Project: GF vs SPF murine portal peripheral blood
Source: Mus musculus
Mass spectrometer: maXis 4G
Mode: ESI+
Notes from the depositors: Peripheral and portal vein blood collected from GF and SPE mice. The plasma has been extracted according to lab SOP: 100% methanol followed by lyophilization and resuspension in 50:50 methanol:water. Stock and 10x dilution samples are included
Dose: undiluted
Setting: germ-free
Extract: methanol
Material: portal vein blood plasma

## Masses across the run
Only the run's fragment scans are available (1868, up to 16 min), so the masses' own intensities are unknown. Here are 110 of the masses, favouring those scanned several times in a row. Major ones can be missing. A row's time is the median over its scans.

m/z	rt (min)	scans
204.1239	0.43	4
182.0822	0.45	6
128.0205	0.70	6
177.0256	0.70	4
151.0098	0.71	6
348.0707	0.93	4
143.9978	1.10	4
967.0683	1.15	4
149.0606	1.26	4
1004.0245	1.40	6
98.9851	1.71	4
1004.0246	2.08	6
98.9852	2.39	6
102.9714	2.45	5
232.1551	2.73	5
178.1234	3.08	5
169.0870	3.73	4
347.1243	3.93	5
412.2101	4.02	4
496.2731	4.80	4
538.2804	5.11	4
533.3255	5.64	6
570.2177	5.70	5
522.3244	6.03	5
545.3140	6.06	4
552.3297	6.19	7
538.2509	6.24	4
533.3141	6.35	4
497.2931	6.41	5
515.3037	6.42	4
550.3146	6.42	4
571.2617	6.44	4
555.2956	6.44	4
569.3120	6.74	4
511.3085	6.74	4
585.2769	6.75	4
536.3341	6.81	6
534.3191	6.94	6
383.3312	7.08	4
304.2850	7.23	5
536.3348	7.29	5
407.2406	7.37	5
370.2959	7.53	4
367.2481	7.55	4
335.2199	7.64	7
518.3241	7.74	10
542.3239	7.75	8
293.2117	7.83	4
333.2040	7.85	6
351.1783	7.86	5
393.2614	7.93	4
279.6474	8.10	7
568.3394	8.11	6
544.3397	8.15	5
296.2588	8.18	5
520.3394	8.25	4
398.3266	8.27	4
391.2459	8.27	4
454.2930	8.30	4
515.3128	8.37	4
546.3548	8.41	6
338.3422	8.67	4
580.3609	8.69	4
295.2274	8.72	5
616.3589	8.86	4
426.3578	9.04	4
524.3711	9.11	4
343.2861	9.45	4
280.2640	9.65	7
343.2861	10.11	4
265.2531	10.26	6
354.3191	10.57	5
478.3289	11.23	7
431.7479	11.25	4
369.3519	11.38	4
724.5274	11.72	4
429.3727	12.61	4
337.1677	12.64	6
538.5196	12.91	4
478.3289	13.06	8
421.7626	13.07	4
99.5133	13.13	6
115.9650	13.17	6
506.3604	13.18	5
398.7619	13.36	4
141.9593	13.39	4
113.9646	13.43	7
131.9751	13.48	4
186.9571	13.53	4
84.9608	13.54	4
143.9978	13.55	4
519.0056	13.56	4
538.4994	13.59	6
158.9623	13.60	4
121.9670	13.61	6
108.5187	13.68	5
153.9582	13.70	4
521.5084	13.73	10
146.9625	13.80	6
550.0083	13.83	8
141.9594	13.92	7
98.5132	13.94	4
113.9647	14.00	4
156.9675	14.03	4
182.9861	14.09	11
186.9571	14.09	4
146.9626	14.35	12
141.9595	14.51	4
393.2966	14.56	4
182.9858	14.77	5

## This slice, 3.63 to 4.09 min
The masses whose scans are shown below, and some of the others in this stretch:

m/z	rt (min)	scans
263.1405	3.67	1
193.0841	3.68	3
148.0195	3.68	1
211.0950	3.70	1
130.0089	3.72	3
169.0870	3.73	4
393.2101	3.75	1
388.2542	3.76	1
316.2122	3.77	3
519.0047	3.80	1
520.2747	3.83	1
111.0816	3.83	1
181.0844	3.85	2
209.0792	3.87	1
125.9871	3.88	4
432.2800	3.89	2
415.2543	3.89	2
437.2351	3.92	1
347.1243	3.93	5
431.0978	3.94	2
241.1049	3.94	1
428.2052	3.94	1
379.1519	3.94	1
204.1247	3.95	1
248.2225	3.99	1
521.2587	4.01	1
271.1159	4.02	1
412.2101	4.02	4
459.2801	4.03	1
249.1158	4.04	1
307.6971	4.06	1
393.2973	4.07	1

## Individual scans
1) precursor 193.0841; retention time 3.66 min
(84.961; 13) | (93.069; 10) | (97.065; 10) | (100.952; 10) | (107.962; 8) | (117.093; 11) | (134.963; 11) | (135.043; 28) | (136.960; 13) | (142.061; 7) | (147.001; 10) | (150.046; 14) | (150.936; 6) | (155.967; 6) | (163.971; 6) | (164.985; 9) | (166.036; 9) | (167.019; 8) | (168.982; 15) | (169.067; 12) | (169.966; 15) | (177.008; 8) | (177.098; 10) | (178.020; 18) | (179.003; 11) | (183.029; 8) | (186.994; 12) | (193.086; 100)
Fragments with one fitting formula: 142.061 C5H8N3O2+, 97.065 C6H9O+.

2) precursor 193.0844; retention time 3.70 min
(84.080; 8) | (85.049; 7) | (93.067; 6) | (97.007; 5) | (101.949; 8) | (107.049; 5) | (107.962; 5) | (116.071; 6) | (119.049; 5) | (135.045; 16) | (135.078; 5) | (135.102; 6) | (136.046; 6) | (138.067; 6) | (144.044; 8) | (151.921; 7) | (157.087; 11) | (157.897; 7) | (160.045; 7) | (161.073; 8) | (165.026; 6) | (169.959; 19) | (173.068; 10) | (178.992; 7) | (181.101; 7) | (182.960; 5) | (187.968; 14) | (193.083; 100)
Reads as inorganic or metal-containing ion. A better scan would help confirm this.

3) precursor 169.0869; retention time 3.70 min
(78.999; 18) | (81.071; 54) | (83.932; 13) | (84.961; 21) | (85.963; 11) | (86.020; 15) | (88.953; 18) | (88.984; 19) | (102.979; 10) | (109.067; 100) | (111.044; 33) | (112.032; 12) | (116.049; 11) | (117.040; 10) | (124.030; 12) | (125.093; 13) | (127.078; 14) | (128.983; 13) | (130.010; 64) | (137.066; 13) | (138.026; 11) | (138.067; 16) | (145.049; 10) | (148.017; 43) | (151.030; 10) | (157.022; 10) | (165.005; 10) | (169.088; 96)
Losses from the precursor: C2H2O to 127.078, C2H7N to 124.030, C2H4O2 to 109.067. Fragments with one fitting formula: 138.067 C6H8N3O+, 111.044 C6H7O2+, 81.071 C6H9+.

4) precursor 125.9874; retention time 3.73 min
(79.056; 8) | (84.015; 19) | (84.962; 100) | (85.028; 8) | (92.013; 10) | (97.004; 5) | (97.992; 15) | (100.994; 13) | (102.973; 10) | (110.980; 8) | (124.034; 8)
Reads as inorganic or metal-containing ion.

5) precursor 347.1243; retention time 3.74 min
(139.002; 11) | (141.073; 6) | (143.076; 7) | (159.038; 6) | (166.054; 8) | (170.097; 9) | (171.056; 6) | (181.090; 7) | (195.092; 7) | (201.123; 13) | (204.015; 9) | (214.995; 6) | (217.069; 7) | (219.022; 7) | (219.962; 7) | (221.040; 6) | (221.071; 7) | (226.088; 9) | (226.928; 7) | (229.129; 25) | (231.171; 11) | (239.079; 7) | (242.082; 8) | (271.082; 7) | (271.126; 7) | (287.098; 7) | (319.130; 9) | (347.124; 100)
Losses from the precursor: CO to 319.130. Fragments with one fitting formula: 171.056 C10H7N2O+, 170.097 C12H12N+.

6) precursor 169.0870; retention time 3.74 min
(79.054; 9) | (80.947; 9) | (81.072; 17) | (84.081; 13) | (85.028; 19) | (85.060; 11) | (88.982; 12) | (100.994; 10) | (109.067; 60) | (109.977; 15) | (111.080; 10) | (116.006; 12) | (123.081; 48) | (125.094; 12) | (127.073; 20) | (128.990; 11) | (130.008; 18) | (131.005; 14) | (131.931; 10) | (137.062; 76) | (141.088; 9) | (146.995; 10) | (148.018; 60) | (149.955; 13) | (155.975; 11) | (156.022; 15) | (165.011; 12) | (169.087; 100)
Losses from the precursor: CH4O to 137.062, CH2O2 to 123.081, C2H4O2 to 109.067. Fragments with one fitting formula: 123.081 C8H11O+, 85.028 C4H5O2+.

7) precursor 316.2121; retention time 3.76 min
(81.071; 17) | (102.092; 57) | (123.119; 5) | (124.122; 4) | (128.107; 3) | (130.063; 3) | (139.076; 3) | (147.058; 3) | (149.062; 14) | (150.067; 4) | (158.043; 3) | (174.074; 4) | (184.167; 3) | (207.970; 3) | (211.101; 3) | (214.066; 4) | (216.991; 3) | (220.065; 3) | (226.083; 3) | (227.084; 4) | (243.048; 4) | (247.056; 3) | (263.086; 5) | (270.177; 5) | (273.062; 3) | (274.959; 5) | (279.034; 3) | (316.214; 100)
Tentative composition C16H30NO5+. A better scan would help confirm this.
Assigned peaks: 81.071 = C6H9+; 102.092 = C5H12NO+; 128.107 = C7H14NO+; 139.076 = C8H11O2+; 316.214 = precursor

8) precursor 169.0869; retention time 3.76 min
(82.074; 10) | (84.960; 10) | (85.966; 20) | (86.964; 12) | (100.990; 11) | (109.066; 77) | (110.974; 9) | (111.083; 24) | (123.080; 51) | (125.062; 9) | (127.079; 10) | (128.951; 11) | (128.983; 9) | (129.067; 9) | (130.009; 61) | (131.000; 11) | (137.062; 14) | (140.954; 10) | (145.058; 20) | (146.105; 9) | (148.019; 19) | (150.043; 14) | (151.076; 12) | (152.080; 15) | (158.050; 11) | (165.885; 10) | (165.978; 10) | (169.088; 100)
Losses from the precursor: H2O to 151.076, CH4O to 137.062, C2H4O2 to 109.066. Fragments with one fitting formula: 151.076 C9H11O2+.

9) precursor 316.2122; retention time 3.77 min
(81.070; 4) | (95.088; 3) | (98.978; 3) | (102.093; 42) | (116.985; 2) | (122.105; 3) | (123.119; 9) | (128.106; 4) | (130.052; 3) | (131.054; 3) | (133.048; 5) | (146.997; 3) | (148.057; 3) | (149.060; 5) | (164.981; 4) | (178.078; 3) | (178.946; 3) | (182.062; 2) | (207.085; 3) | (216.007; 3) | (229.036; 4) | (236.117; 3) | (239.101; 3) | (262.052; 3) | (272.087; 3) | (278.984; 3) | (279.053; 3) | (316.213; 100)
Tentative composition C16H30NO5+. A better scan would help confirm this.

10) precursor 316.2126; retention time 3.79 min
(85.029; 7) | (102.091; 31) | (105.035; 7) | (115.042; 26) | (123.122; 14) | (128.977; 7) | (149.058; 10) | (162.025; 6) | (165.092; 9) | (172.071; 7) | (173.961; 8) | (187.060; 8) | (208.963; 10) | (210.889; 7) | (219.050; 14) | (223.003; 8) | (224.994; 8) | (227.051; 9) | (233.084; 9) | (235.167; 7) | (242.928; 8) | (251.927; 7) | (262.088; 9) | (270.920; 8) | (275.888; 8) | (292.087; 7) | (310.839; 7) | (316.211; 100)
Fragments with one fitting formula: 102.091 C5H12NO+, 85.029 C4H5O2+.

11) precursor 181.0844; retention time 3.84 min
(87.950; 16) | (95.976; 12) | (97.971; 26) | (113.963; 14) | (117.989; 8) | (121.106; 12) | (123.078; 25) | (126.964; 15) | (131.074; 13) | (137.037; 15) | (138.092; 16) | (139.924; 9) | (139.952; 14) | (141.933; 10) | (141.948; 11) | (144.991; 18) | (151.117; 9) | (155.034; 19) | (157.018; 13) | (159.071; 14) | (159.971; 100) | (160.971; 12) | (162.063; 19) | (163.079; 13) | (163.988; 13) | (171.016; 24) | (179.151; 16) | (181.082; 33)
Unassigned.

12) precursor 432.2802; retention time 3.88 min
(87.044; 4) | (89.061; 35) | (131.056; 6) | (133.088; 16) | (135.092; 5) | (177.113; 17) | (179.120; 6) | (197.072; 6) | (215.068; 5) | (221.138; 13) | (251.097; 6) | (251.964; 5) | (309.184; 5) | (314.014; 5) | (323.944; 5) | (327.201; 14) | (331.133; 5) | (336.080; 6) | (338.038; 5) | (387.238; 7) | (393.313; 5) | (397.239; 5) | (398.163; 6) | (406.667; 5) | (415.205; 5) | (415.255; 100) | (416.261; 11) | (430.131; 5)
Tentative composition C18H42NO10+.
Assigned peaks: 87.044 = C4H7O2+; 89.061 = C4H9O2+; 177.113 = C8H17O4+; 221.138 = C10H21O5+; 415.255 = C18H39O10+ (NH3 lost)

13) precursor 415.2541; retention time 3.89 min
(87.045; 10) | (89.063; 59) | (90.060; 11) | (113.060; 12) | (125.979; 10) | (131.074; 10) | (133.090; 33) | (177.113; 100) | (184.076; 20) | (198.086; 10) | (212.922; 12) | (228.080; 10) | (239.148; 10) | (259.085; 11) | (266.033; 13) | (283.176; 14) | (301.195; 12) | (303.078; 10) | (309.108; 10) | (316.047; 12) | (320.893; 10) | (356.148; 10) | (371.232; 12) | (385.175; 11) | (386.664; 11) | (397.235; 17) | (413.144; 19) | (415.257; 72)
Likely Nonaethylene glycol, OCCOCCOCCOCCOCCOCCOCCOCCOCCO (C18H38O10, [M+H]+). Much of the strong signal is not assigned to this ion.

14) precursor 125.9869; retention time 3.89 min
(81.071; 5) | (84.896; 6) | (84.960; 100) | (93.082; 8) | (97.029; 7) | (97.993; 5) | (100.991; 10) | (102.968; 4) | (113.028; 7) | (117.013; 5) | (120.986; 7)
Reads as inorganic or metal-containing ion. A better scan would help confirm this.

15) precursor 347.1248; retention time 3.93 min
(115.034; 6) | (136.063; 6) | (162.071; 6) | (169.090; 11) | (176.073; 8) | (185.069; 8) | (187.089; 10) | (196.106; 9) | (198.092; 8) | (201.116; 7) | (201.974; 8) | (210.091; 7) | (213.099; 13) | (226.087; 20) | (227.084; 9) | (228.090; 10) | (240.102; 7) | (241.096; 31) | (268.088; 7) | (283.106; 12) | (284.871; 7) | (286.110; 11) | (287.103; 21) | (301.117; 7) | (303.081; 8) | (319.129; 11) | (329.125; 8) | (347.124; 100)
Tentative composition C17H19N2O6+. A better scan would help confirm this.

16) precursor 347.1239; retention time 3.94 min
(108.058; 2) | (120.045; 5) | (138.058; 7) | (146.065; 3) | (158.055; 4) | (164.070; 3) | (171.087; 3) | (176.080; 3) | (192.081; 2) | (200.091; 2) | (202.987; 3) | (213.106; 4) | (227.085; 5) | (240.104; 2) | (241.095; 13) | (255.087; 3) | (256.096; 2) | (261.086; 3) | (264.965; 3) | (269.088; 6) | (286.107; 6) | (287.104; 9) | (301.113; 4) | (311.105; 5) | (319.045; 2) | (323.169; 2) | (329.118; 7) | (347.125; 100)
Tentative composition C17H19N2O6+. A better scan would help confirm this.

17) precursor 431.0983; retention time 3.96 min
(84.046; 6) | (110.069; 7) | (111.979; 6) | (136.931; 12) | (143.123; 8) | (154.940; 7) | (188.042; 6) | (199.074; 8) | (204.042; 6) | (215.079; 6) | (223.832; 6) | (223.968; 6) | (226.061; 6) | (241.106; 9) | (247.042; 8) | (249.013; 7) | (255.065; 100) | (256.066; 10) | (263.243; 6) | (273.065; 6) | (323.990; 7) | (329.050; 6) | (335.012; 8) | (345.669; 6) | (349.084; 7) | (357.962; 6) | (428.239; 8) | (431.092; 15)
Tentative composition C21H19O10+. A better scan would help confirm this.

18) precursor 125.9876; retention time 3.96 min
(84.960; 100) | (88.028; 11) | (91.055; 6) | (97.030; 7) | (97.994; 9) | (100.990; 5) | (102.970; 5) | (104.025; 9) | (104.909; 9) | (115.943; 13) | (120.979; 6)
Reads as inorganic or metal-containing ion. A better scan would help confirm this.

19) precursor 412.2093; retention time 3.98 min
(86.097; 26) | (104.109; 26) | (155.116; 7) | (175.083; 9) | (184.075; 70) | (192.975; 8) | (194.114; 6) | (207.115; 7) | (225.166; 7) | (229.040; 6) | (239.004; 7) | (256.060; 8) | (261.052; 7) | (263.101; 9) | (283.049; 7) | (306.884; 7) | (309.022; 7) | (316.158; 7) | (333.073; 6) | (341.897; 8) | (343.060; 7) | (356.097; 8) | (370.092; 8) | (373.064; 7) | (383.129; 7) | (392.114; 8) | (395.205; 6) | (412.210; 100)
Tentative composition C17H35NO8P+.

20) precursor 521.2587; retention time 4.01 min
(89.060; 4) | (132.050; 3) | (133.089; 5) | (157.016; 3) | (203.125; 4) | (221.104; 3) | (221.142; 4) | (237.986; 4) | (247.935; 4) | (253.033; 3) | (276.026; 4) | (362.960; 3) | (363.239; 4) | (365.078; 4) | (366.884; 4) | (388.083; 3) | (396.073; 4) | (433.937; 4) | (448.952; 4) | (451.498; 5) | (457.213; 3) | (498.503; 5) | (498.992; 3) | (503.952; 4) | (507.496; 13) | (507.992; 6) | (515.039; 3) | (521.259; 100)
Tentative composition C22H42NaO12+. Another ion of the same compound would help confirm this.

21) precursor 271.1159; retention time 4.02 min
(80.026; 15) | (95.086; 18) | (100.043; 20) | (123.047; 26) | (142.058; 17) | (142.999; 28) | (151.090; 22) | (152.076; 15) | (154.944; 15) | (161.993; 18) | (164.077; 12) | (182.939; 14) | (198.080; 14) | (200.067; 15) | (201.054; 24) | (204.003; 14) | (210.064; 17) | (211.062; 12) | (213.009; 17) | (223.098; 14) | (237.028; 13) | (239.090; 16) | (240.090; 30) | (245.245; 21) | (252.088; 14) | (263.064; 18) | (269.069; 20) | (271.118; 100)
Losses from the precursor: CH4O to 239.090, C6H8O6 to 95.086. Fragments with one fitting formula: 95.086 C7H11+.

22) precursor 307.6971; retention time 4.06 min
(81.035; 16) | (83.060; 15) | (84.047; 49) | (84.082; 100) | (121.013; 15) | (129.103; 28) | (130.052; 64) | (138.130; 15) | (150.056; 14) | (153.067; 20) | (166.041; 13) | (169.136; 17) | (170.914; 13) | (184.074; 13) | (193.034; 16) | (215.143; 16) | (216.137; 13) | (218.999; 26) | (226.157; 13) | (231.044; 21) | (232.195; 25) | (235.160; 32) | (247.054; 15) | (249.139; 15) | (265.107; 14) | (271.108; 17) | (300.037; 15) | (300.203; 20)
Fragments with one fitting formula: 83.060 C4H7N2+.

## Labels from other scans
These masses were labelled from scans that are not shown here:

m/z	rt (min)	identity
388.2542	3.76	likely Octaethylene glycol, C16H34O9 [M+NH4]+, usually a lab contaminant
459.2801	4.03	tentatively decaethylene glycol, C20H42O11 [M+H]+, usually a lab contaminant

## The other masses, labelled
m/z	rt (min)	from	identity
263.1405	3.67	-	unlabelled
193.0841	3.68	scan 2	probably an inorganic or metal-containing ion
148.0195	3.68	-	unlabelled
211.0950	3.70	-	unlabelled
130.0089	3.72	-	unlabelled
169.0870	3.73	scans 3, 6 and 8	unlabelled
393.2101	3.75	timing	probably [M+Na]+ of the molecule that gives 388.2542 (likely Octaethylene glycol), usually a lab contaminant
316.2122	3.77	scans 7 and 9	tentatively C16H30NO5+
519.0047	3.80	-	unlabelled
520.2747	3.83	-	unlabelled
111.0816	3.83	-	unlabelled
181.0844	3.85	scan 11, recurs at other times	unlabelled (perhaps background, or a peak's tail)
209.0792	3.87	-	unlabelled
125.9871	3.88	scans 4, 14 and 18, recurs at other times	probably an inorganic or metal-containing ion (perhaps background, or a peak's tail)
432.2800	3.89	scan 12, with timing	probably [M+NH4]+ of the molecule that gives 415.2543 (likely Nonaethylene glycol), usually a lab contaminant
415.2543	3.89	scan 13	likely Nonaethylene glycol, C18H38O10 [M+H]+ (the spectrum may be mixed), usually a lab contaminant
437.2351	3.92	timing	probably [M+Na]+ of the molecule that gives 415.2543 (likely Nonaethylene glycol), usually a lab contaminant
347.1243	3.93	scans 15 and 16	tentatively C17H19N2O6+
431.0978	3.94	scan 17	tentatively C21H19O10+
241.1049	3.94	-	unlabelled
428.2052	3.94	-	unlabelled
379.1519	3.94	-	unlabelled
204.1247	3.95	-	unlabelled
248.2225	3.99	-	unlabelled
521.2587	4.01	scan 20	tentatively C22H42NaO12+
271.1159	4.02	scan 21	unlabelled
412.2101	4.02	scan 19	tentatively C17H35NO8P+
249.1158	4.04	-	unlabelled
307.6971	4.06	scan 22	unlabelled
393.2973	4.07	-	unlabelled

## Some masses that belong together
- At 3.76 min, 2 masses probably come from one molecule, likely Octaethylene glycol (C16H34O9), usually a lab contaminant: 388.2542 [M+NH4]+ and 393.2101 [M+Na]+.
- At 3.89 min, 3 masses probably come from one molecule, likely Nonaethylene glycol (C18H38O10), usually a lab contaminant: 415.2543 [M+H]+, 437.2351 [M+Na]+ and 432.2800 [M+NH4]+.